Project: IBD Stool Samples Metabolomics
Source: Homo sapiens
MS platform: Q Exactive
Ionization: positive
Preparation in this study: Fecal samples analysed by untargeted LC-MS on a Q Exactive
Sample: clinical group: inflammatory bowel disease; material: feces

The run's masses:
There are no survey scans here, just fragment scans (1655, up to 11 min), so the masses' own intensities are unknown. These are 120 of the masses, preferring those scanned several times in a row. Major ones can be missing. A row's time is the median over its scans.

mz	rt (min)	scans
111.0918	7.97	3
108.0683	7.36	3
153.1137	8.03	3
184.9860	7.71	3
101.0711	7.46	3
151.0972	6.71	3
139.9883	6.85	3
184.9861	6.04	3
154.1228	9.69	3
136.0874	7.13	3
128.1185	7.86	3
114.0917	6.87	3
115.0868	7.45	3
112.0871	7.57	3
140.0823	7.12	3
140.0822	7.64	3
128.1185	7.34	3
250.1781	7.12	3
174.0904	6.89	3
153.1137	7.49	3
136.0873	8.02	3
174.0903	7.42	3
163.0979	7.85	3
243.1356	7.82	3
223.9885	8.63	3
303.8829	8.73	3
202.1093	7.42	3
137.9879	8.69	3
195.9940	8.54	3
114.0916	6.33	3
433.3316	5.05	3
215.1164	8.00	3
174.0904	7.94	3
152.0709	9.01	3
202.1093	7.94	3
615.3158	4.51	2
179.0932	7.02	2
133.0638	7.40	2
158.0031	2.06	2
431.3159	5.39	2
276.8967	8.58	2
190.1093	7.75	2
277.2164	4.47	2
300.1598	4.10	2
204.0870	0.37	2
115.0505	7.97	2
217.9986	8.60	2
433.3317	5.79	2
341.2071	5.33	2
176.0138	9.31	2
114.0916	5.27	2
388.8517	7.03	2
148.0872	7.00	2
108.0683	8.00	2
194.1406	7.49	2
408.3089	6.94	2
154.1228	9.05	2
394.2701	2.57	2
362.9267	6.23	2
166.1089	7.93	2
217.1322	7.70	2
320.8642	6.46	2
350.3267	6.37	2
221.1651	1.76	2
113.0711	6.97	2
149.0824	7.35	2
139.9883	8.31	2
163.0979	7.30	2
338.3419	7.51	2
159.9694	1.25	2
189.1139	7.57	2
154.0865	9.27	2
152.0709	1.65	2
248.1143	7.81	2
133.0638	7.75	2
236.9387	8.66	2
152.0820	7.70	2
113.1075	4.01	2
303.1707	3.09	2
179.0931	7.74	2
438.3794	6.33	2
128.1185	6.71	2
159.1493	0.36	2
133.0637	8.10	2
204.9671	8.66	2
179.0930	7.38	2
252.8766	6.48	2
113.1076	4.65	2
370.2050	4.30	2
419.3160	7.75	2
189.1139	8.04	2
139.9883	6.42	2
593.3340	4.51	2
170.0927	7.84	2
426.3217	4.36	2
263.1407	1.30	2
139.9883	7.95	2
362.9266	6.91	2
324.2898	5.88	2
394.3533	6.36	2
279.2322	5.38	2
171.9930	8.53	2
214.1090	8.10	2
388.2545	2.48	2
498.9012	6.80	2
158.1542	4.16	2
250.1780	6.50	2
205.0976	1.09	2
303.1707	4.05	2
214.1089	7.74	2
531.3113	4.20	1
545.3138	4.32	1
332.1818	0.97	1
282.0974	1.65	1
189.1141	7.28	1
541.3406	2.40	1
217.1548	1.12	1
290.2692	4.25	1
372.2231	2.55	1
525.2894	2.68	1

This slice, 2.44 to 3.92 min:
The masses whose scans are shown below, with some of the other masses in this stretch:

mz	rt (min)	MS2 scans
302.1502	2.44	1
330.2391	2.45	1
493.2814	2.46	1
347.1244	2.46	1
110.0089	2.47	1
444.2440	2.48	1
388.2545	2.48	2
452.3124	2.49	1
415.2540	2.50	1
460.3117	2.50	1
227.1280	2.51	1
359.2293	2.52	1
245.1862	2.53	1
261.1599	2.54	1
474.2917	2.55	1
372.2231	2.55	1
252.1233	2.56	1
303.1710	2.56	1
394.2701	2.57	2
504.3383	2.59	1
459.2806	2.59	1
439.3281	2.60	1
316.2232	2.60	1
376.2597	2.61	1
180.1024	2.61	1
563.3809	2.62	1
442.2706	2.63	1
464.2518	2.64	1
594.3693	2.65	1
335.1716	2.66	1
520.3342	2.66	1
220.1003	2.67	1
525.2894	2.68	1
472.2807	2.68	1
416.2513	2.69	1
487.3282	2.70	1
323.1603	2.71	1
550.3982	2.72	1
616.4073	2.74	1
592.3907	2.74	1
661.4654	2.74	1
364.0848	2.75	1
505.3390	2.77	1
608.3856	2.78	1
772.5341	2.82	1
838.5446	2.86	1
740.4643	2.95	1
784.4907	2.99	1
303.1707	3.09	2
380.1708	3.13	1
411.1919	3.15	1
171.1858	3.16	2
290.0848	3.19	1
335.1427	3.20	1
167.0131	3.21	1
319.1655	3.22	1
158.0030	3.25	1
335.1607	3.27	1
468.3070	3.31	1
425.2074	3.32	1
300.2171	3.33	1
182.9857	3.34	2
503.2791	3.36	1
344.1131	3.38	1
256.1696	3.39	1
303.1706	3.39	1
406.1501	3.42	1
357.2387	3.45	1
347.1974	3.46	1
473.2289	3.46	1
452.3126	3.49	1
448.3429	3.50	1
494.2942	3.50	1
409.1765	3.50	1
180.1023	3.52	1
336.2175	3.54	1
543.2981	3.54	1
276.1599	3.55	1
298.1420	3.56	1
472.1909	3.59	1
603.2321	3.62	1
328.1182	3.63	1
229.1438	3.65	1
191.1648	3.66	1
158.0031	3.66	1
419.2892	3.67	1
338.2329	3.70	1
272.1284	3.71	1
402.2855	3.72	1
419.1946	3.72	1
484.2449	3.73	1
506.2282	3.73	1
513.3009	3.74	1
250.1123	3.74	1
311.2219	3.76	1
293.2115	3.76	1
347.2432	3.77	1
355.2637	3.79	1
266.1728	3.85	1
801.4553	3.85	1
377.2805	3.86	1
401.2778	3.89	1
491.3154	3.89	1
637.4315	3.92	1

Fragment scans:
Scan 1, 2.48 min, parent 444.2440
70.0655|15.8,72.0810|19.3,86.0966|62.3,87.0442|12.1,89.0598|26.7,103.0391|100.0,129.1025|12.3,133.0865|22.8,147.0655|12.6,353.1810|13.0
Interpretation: Best ion formula, uncertain: C18H38NO11+. Confidence 0.83.
Annotated peaks:
353.1810 C15H29O9+ (C3H9NO2 lost)
147.0655 C6H11O4+
133.0865 C6H13O3+
103.0391 C4H7O3+
89.0598 C4H9O2+
87.0442 C4H7O2+

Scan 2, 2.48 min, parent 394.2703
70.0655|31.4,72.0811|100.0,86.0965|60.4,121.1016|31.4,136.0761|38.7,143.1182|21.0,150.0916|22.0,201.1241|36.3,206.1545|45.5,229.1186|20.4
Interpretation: Best ion formula, uncertain: C21H36N3O4+. Confidence 0.54.
Annotated peaks:
229.1186 C10H17N2O4+
206.1545 C13H20NO+
201.1241 C9H17N2O3+
150.0916 C9H12NO+
143.1182 C7H15N2O+
136.0761 C8H10NO+
121.1016 C9H13+
86.0965 C5H12N+
72.0811 C4H10N+
70.0655 C4H8N+

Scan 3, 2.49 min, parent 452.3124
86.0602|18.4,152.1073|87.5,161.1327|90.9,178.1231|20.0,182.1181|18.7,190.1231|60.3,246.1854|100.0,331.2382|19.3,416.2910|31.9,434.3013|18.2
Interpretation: Best ion formula, uncertain: C24H42N3O5+. Confidence 0.70.
Annotated peaks:
434.3013 C24H40N3O4+ (H2O lost)
416.2910 C24H38N3O3+ (2 H2O lost)
331.2382 C20H31N2O2+
246.1854 C16H24NO+
190.1231 C12H16NO+
182.1181 C10H16NO2+
178.1231 C11H16NO+
161.1327 C12H17+
152.1073 C9H14NO+
86.0602 C4H8NO+

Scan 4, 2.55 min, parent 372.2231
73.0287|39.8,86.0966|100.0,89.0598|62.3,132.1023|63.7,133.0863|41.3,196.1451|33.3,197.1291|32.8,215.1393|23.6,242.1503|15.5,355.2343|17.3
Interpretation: Best ion formula, uncertain: C15H34NO9+. Confidence 0.81.
Annotated peaks:
133.0863 C6H13O3+
89.0598 C4H9O2+
73.0287 C3H5O2+

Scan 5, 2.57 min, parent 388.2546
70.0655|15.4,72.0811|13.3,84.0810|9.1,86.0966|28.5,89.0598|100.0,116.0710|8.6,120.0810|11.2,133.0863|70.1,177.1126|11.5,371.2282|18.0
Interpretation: Composition C16H38NO9+; not identified further. Confidence 0.99. Likely class: Organooxygen compounds.
Annotated peaks:
371.2282 C16H35O9+ (NH3 lost)
177.1126 C8H17O4+
133.0863 C6H13O3+
89.0598 C4H9O2+

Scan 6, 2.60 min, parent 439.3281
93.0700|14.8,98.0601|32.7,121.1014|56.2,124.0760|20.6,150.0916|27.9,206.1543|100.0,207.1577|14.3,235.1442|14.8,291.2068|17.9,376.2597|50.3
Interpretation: Candidate ion formulas, none certain: C23H43N4O4+ 0.39. Small ions: 150.0916 C9H12NO+, 124.0760 C7H10NO+, 121.1014 C9H13+, 98.0601 C5H8NO+, 93.0700 C7H9+.

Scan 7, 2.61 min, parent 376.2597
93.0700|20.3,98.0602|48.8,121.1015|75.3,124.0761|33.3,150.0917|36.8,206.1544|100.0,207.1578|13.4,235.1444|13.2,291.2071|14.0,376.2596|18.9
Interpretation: Best ion formula, uncertain: C21H34N3O3+. This ion alone may not settle the call. Confidence 0.76.
Annotated peaks:
376.2596 C21H34N3O3+ (precursor)
291.2071 C17H27N2O2+ (C4H7NO lost)
235.1444 C13H19N2O2+
206.1544 C13H20NO+
150.0917 C9H12NO+
124.0761 C7H10NO+
121.1015 C9H13+
98.0602 C5H8NO+
93.0700 C7H9+

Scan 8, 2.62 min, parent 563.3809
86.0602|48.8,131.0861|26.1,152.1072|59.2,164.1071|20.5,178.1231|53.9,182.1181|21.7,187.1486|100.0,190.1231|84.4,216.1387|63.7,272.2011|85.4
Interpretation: Candidate ion formulas, none certain: C30H51N4O6+ 0.78. If right, neutral C30H50N4O6, [M+H]+. Under C30H51N4O6+: fragment formulas: 272.2011 C18H26NO+, 216.1387 C14H18NO+, 190.1231 C12H16NO+, 187.1486 C14H19+, 182.1181 C10H16NO2+, 178.1231 C11H16NO+, 164.1071 C10H14NO+, 152.1072 C9H14NO+, 131.0861 C10H11+, 86.0602 C4H8NO+.

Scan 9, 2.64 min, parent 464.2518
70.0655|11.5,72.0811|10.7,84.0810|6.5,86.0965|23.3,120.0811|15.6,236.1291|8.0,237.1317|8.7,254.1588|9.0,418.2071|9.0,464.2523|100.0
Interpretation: Ion C25H35N3NaO4+, likely [M+Na]+ of C25H35N3O4; structure open. This ion alone may not settle the call. Confidence 0.87.
Annotated peaks:
464.2523 C25H35N3NaO4+ (precursor)
236.1291 C13H18NO3+
120.0811 C8H10N+
86.0965 C5H12N+
84.0810 C5H10N+
72.0811 C4H10N+
70.0655 C4H8N+

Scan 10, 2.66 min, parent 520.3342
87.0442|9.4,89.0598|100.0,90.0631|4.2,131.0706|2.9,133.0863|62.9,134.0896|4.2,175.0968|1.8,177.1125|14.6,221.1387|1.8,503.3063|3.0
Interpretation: Neutral formula C22H46O12 ([M+NH4]+); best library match undecaethylene glycol, SMILES OCCOCCOCCOCCOCCOCCOCCOCCOCCOCCOCCO.
Annotated peaks:
503.3063 C22H47O12+ (NH3 lost)
221.1387 C10H21O5+ (*CCOCCOCCOCCOCCO)
177.1125 C8H17O4+ (*CCOCCOCCOCCO)
175.0968 C8H15O4+
133.0863 C6H13O3+ (*CCOCCOCCO)
131.0706 C6H11O3+
89.0598 C4H9O2+ (*CCOCCO)
87.0442 C4H7O2+

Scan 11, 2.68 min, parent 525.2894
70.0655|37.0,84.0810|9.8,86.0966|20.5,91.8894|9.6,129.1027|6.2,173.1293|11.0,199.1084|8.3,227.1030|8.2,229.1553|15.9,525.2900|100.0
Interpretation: Comes out with scan 10, and together they fit one molecule, C22H46O12, as [M+NH4]+ there and [M+Na]+ here. Without that clue: Small ions: 129.1027 C6H13N2O+, 86.0966 C5H12N+, 84.0810 C5H10N+, 70.0655 C4H8N+.

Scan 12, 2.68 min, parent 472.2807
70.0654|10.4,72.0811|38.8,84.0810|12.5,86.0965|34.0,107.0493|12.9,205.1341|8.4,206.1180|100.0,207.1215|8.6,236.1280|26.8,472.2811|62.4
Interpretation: Best ion formula, uncertain: C26H38N3O5+. Confidence 0.57.
Possible structures for C26H37N3O5 [M+H]+ (probability):
COc1cc(CCC(=O)NCCCCNCCCNC(=O)CCc2ccc(O)cc2)ccc1O (in silico) 0.11
none of these 0.89
Annotated peaks:
472.2811 C26H38N3O5+ (precursor)
236.1280 C13H18NO3+
206.1180 C12H16NO2+
205.1341 C12H17N2O+
107.0493 C7H7O+
86.0965 C5H12N+
84.0810 C5H10N+
72.0811 C4H10N+
70.0654 C4H8N+

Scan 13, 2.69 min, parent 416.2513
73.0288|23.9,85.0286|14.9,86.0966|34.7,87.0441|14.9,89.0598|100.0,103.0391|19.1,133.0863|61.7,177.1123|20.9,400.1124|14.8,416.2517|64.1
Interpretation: Small ions: 133.0863 C6H13O3+, 103.0391 C4H7O3+, 89.0598 C4H9O2+, 87.0441 C4H7O2+, 86.0966 C5H12N+, 85.0286 C4H5O2+, 73.0288 C3H5O2+.

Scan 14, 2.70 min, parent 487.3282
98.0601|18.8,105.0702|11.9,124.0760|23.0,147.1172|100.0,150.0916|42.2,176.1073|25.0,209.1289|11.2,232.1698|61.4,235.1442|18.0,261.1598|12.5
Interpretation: Best ion formula, uncertain: C27H43N4O4+. Confidence 0.53.
Annotated peaks:
261.1598 C15H21N2O2+
235.1442 C13H19N2O2+
232.1698 C15H22NO+
209.1289 C11H17N2O2+
176.1073 C11H14NO+
150.0916 C9H12NO+
147.1172 C11H15+
124.0760 C7H10NO+
105.0702 C8H9+
98.0601 C5H8NO+

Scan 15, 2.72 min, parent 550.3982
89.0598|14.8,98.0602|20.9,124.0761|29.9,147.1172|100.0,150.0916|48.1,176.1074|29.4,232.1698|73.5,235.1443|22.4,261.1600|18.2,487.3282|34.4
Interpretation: Small ions: 150.0916 C9H12NO+, 147.1172 C11H15+, 124.0761 C7H10NO+, 98.0602 C5H8NO+, 89.0598 C4H9O2+.

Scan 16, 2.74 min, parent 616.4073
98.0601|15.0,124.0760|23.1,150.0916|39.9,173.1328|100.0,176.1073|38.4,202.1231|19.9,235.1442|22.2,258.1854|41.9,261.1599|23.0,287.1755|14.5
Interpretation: Small ions: 173.1328 C13H17+, 150.0916 C9H12NO+, 124.0760 C7H10NO+, 98.0601 C5H8NO+.

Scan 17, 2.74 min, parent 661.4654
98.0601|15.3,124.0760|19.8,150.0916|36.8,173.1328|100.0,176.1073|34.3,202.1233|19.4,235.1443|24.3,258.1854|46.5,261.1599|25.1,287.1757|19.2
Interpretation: Small ions: 173.1328 C13H17+, 150.0916 C9H12NO+, 124.0760 C7H10NO+, 98.0601 C5H8NO+.

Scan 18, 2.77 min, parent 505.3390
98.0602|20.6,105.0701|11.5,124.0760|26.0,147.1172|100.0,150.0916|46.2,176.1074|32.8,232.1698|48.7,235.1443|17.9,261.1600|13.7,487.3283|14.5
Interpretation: Candidate ion formulas, none certain: C27H45N4O5+ 0.67. If right, neutral C27H44N4O5, [M+H]+. Under C27H45N4O5+: assigned product ions: 487.3283 C27H43N4O4+, 261.1600 C15H21N2O2+, 235.1443 C13H19N2O2+, 232.1698 C15H22NO+, 176.1074 C11H14NO+, 150.0916 C9H12NO+, 147.1172 C11H15+, 124.0760 C7H10NO+, 105.0701 C8H9+, 98.0602 C5H8NO+. Mass differences fit H2O to 487.3283.

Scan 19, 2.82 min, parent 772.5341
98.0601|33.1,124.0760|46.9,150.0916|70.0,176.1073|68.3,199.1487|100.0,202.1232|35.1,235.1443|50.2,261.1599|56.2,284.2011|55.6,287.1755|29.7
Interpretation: Small ions: 150.0916 C9H12NO+, 124.0760 C7H10NO+, 98.0601 C5H8NO+.

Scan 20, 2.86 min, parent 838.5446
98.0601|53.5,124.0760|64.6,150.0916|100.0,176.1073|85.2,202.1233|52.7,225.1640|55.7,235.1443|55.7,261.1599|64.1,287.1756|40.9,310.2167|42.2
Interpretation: Small ions: 150.0916 C9H12NO+, 124.0760 C7H10NO+, 98.0601 C5H8NO+.

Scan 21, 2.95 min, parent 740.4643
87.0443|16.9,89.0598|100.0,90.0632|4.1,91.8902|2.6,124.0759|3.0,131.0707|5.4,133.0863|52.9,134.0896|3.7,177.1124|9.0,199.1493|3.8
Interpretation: Likely HO-PEG16-OH, OCCOCCOCCOCCOCCOCCOCCOCCOCCOCCOCCOCCOCCOCCOCCOCCO (C32H66O17, [M+NH4]+). Confidence 0.82.
Possible structures for C32H66O17 [M+NH4]+ (probability):
HO-PEG16-OH, OCCOCCOCCOCCOCCOCCOCCOCCOCCOCCOCCOCCOCCOCCOCCOCCO 0.82
none of these 0.18
Annotated peaks:
177.1124 C8H17O4+ (*CCOCCOCCOCCO)
133.0863 C6H13O3+ (*CCOCCOCCO)
131.0707 C6H11O3+
89.0598 C4H9O2+ (*CCOCCO)
87.0443 C4H7O2+

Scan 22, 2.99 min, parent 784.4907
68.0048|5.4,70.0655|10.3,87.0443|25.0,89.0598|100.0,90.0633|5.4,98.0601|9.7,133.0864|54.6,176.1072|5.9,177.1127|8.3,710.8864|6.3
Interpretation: Likely HO-PEG17-OH, OCCOCCOCCOCCOCCOCCOCCOCCOCCOCCOCCOCCOCCOCCOCCOCCOCCO (C34H70O18, [M+NH4]+). Confidence 0.83.
Possible structures for C34H70O18 [M+NH4]+ (probability):
HO-PEG17-OH, OCCOCCOCCOCCOCCOCCOCCOCCOCCOCCOCCOCCOCCOCCOCCOCCOCCO 0.83
none of these 0.17
Annotated peaks:
177.1127 C8H17O4+ (*CCOCCOCCOCCO)
176.1072 C11H14NO+
133.0864 C6H13O3+ (*CCOCCOCCO)
89.0598 C4H9O2+ (*CCOCCO)
87.0443 C4H7O2+

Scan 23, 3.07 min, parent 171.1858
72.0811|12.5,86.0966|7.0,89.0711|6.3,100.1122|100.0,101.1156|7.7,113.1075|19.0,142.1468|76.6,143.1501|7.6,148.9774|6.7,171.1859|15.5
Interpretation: Ion C10H23N2+, likely [M+H]+ of C10H22N2; structure open. Confidence 0.89.
Possible structures for C10H22N2 [M+H]+ (probability):
N,N,N',N'-tetraethylethene-1,2-diamine, CCN(C=CN(CC)CC)CC 0.17
none of these 0.83
Annotated peaks:
171.1859 C10H23N2+ (precursor)
113.1075 C6H13N2+ (C4H10 lost)
100.1122 C6H14N+ (C4H9N lost)
86.0966 C5H12N+ (C5H11N lost)
72.0811 C4H10N+ (C6H13N lost)

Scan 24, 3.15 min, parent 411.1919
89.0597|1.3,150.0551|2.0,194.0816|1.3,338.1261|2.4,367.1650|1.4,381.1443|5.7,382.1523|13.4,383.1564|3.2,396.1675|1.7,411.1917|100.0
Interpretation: Ion C23H27N2O5+, likely [M+H]+ of C23H26N2O5; structure open. Confidence 0.78.
Possible structures for C23H26N2O5 [M+H]+ (probability):
CCN(CC)c1ccc(C=C2N=C(c3cc(OC)c(OC)c(OC)c3)OC2=O)cc1 0.07
CCOc1cc2c(cc1OC)C(c1ccc(OC)nc1OC)=NC1CCC(=O)CC21 (in silico) 0.04
none of these 0.89
Annotated peaks:
411.1917 C23H27N2O5+ (precursor)
382.1523 C21H22N2O5+•
381.1443 C21H21N2O5+ (C2H6 lost)
367.1650 C21H23N2O4+ (C2H4O lost)
338.1261 C19H18N2O4+•
194.0816 C10H12NO3+
150.0551 C8H8NO2+

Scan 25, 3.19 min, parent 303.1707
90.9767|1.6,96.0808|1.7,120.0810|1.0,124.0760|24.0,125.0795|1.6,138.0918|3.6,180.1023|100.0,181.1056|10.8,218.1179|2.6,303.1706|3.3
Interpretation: Best ion formula, uncertain: C17H23N2O3+. Confidence 0.53.
Annotated peaks:
303.1706 C17H23N2O3+ (precursor)
180.1023 C10H14NO2+
124.0760 C7H10NO+

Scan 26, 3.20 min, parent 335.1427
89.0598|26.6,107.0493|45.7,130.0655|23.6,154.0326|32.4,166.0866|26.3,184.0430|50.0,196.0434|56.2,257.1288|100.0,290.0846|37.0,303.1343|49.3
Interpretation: Mass differences fit C2H7N to 290.0846. Small ions: 166.0866 C9H12NO2+, 130.0655 C9H8N+, 107.0493 C7H7O+, 89.0598 C4H9O2+.

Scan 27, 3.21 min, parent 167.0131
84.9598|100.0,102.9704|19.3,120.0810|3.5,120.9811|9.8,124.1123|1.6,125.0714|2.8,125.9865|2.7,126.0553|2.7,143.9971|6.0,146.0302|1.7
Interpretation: Reads as inorganic or metal-containing ion. Confidence 0.80.

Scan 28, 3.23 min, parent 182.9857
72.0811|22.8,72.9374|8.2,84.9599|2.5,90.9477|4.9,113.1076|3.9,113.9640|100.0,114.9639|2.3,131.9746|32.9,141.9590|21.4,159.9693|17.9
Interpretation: Reads as inorganic or metal-containing ion. Confidence 0.80.

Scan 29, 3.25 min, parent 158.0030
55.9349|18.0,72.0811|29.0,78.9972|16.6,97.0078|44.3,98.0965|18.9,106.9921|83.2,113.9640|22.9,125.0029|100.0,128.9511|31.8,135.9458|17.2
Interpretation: Not annotated.

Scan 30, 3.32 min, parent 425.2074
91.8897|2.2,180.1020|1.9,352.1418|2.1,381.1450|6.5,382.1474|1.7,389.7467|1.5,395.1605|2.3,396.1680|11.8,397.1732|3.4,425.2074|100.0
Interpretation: Best ion formula, uncertain: C24H29N2O5+. Confidence 0.54.
Possible structures for C24H28N2O5 [M+H]+ (probability):
CCOc1ccc(CC(=O)O)cc1-c1cc(-c2ccccc2OC)n(CC(O)CC)n1 0.08
CCOc1ccccc1-c1cc(-c2cc(CC(=O)O)ccc2OC)nn1CC(O)CC 0.05
CCOc1ccc(C(=O)O)cc1-c1cc(-c2ccccc2OCC)n(CC(O)CC)n1 0.03
none of these 0.84
Annotated peaks:
425.2074 C24H29N2O5+ (precursor)
396.1680 C22H24N2O5+•
395.1605 C22H23N2O5+ (C2H6 lost)
381.1450 C21H21N2O5+ (C3H8 lost)
352.1418 C20H20N2O4+•
180.1020 C10H14NO2+

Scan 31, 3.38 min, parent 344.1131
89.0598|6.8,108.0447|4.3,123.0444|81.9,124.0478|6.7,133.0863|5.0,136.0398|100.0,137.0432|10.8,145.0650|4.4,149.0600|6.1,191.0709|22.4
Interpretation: Best ion formula, uncertain: C18H18NO6+. Confidence 0.86.
Annotated peaks:
191.0709 C11H11O3+
149.0600 C9H9O2+
145.0650 C10H9O+
136.0398 C7H6NO2+
123.0444 C7H7O2+
108.0447 C6H6NO+
89.0598 C4H9O2+

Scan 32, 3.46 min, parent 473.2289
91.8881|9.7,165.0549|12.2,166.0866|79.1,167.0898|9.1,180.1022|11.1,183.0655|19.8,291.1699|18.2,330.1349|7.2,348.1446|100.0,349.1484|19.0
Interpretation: Best ion formula, uncertain: C25H33N2O7+. Confidence 0.54.
Annotated peaks:
348.1446 C18H22NO6+
330.1349 C18H20NO5+
291.1699 C16H23N2O3+
183.0655 C9H11O4+
180.1022 C10H14NO2+
166.0866 C9H12NO2+
165.0549 C9H9O3+

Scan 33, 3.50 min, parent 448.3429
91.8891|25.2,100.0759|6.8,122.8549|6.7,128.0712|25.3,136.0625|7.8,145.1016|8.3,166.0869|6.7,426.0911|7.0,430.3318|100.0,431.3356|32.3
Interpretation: Best ion formula, uncertain: C27H46NO4+. This scan alone may not settle the call. Confidence 0.87.
Annotated peaks:
430.3318 C27H44NO3+ (H2O lost)
166.0869 C9H12NO2+
145.1016 C11H13+
128.0712 C6H10NO2+
100.0759 C5H10NO+

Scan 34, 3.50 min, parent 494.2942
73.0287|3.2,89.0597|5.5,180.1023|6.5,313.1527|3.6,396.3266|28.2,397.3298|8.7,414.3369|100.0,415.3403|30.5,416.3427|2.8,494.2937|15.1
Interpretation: Ion C27H44NO5S+, likely [M+H]+ of C27H43NO5S; structure open. Confidence 0.80.
Annotated peaks:
494.2937 C27H44NO5S+ (precursor)
414.3369 C27H44NO2+ (SO3 lost)
396.3266 C27H42NO+ (H2O4S lost)
180.1023 C10H14NO2+

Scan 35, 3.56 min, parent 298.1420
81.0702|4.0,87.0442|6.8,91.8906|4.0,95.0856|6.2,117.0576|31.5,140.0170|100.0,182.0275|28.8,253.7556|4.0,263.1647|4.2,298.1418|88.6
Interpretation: Composition C16H21NNaO3+; not identified further. This ion alone may not settle the call. Much of the strong signal is not assigned to this ion.

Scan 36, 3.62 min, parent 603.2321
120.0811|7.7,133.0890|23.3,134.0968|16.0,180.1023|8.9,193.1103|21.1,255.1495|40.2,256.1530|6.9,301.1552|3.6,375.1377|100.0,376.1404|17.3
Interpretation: Candidate ion formulas, none certain: C31H36N2NaO9+ 0.16. Small ions: 134.0968 C9H12N+, 120.0811 C8H10N+.

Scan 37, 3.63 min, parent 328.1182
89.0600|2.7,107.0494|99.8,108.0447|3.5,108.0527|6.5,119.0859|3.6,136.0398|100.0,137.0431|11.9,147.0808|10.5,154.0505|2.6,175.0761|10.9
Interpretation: Ion C18H18NO5+, likely [M+H]+ of C18H17NO5; structure open. Confidence 0.71.
Possible structures for C18H17NO5 [M+H]+ (probability):
O=C(C=CCCc1ccc(O)cc1)Nc1ccc(O)cc1C(=O)O (in silico) 0.15
none of these 0.85
Annotated peaks:
175.0761 C11H11O2+
147.0808 C10H11O+
136.0398 C7H6NO2+
107.0494 C7H7O+

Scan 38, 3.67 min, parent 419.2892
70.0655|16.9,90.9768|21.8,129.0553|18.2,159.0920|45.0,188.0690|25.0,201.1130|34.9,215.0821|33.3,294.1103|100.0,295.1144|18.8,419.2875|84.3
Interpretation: Best ion formula, uncertain: C22H40N2NaO4+. This ion alone may not settle the call. Confidence 0.65.
Annotated peaks:
419.2875 C22H40N2NaO4+ (precursor)
201.1130 C10H17O4+
188.0690 C9H11NNaO2+
159.0920 C10H11N2+
129.0553 C6H9O3+
70.0655 C4H8N+

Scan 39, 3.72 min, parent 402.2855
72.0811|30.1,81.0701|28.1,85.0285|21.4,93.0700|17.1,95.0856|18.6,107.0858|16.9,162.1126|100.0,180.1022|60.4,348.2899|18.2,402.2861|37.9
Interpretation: Best ion formula, uncertain: C21H40NO6+. Confidence 0.54.
Annotated peaks:
402.2861 C21H40NO6+ (precursor)
180.1022 C10H14NO2+
162.1126 C7H16NO3+
107.0858 C8H11+
95.0856 C7H11+
93.0700 C7H9+
85.0285 C4H5O2+
81.0701 C6H9+
72.0811 C4H10N+

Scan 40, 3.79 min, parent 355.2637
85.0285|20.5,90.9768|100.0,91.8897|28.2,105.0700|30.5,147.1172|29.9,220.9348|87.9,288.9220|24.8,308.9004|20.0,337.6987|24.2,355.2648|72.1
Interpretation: Composition C24H35O2+; not identified further. This scan alone may not settle the call.

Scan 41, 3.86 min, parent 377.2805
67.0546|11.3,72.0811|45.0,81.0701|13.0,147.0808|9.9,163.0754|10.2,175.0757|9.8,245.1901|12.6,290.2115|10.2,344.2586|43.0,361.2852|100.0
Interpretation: Composition C22H37N2O3+; not identified further.

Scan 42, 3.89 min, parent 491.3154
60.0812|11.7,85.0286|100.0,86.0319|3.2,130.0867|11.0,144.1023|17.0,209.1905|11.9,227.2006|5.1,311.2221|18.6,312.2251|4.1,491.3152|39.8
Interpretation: Candidate ion formulas, none certain: C23H45FN4O4P+ 0.67; C24H47N2O6S+ 0.31. If right, neutral C23H44FN4O4P, [M+H]+. Under C23H45FN4O4P+: peaks explained: 209.1905 C14H25O+, 60.0812 C3H10N+.

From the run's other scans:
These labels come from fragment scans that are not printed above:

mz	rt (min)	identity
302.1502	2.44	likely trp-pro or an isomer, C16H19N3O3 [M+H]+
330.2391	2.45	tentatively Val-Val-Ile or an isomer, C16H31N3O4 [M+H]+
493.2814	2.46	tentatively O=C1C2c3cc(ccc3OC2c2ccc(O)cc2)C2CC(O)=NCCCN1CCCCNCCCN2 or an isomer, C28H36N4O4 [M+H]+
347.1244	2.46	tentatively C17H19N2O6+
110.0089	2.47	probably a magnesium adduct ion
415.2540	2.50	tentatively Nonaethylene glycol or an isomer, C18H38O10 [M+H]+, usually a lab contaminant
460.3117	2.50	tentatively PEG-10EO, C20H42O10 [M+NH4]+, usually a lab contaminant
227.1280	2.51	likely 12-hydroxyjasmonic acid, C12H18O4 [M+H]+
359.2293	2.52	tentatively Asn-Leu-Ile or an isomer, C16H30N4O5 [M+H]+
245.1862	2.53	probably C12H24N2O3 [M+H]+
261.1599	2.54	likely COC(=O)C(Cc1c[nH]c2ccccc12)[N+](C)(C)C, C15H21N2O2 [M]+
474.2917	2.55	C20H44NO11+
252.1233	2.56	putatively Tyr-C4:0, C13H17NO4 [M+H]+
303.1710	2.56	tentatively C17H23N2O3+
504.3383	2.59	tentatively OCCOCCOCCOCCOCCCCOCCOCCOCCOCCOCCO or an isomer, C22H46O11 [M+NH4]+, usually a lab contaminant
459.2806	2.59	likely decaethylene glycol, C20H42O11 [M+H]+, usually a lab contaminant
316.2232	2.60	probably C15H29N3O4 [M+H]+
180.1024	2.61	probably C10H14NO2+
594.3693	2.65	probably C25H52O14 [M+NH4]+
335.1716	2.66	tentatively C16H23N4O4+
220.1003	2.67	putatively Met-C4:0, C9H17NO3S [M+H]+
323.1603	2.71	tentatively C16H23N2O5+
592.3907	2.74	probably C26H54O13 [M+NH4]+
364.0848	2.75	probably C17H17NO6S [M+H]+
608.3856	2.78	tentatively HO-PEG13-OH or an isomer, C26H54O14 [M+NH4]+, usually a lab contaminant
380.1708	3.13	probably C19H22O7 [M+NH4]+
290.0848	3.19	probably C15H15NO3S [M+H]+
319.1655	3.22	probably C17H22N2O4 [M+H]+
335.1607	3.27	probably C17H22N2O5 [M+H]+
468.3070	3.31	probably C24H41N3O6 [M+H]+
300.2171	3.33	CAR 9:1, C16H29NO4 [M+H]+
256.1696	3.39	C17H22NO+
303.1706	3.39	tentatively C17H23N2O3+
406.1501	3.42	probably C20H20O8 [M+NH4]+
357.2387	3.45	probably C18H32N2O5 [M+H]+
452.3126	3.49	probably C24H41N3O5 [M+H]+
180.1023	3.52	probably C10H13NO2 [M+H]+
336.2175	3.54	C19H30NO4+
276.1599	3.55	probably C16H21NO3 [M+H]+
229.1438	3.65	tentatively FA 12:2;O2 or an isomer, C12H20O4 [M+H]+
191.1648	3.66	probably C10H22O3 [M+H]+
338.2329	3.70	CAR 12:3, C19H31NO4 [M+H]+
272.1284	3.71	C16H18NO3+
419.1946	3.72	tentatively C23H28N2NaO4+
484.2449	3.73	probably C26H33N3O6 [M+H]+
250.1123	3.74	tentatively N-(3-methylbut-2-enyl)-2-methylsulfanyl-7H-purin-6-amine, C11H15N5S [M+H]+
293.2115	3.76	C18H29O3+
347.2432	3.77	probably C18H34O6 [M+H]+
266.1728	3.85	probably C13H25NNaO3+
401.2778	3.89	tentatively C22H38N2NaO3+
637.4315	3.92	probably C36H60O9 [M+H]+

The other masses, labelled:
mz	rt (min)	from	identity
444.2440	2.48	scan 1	tentatively C18H38NO11+
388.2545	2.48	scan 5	C16H38NO9+
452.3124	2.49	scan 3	tentatively C24H42N3O5+
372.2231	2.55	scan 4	tentatively C15H34NO9+
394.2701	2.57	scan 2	tentatively C21H36N3O4+
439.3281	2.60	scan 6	not assigned
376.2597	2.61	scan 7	tentatively C21H34N3O3+
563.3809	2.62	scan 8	not assigned
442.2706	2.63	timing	probably [M+H]+ of the molecule that gives 464.2518 (C25H35N3O4)
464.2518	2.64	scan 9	probably C25H35N3O4 [M+Na]+
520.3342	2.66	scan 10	putatively undecaethylene glycol, C22H46O12 [M+NH4]+, usually a lab contaminant
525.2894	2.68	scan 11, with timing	probably [M+Na]+ of the molecule that gives 520.3342 (putatively undecaethylene glycol), usually a lab contaminant
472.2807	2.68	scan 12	tentatively C26H38N3O5+
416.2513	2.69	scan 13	not assigned
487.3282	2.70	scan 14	tentatively C27H43N4O4+
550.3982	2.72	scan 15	not assigned
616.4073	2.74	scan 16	not assigned
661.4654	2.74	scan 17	not assigned
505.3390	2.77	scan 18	not assigned
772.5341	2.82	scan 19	not assigned
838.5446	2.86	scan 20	not assigned
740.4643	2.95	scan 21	likely HO-PEG16-OH, C32H66O17 [M+NH4]+, usually a lab contaminant
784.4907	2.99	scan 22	likely HO-PEG17-OH, C34H70O18 [M+NH4]+, usually a lab contaminant
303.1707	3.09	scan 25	tentatively C17H23N2O3+
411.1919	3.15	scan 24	probably C23H26N2O5 [M+H]+
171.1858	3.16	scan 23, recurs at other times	probably C10H22N2 [M+H]+ (perhaps background, or a peak's tail)
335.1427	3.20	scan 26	not assigned
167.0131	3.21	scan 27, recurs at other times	probably an inorganic or metal-containing ion (perhaps background, or a peak's tail)
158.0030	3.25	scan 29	not assigned
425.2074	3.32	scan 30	tentatively C24H29N2O5+
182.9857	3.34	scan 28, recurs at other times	probably an inorganic or metal-containing ion (perhaps background, or a peak's tail)
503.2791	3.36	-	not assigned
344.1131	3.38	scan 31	tentatively C18H18NO6+
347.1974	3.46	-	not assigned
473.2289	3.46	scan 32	tentatively C25H33N2O7+
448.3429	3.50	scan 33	tentatively C27H46NO4+
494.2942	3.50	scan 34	probably C27H43NO5S [M+H]+
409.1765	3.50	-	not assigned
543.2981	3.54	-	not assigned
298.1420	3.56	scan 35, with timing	probably [M+Na]+ of the molecule that gives 276.1599 (C16H21NO3)
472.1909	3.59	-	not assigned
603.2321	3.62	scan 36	not assigned
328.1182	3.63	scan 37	probably C18H17NO5 [M+H]+
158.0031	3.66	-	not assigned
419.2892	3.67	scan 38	tentatively C22H40N2NaO4+
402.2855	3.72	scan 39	tentatively C21H40NO6+
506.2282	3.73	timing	probably [M+Na]+ of the molecule that gives 484.2449 (C26H33N3O6)
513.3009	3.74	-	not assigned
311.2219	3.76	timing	probably [M+H-2H2O]+ of the molecule that gives 347.2432 (C18H34O6)
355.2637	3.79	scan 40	probably C24H35O2+
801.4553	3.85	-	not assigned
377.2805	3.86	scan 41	probably C22H37N2O3+
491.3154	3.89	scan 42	not assigned

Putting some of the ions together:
- At 2.64 min, 2 masses probably come from one molecule, C25H35N3O4: 464.2518 [M+Na]+ and 442.2706 [M+H]+.
- At 2.66 min, 2 masses probably come from one molecule, putatively undecaethylene glycol (C22H46O12), usually a lab contaminant: 520.3342 [M+NH4]+ and 525.2894 [M+Na]+.
- At 3.55 min, 2 masses probably come from one molecule, C16H21NO3: 276.1599 [M+H]+ and 298.1420 [M+Na]+.
- At 3.73 min, 2 masses probably come from one molecule, C26H33N3O6: 484.2449 [M+H]+ and 506.2282 [M+Na]+.
- At 3.77 min, 2 masses probably come from one molecule, C18H34O6: 347.2432 [M+H]+ and 311.2219 [M+H-2H2O]+.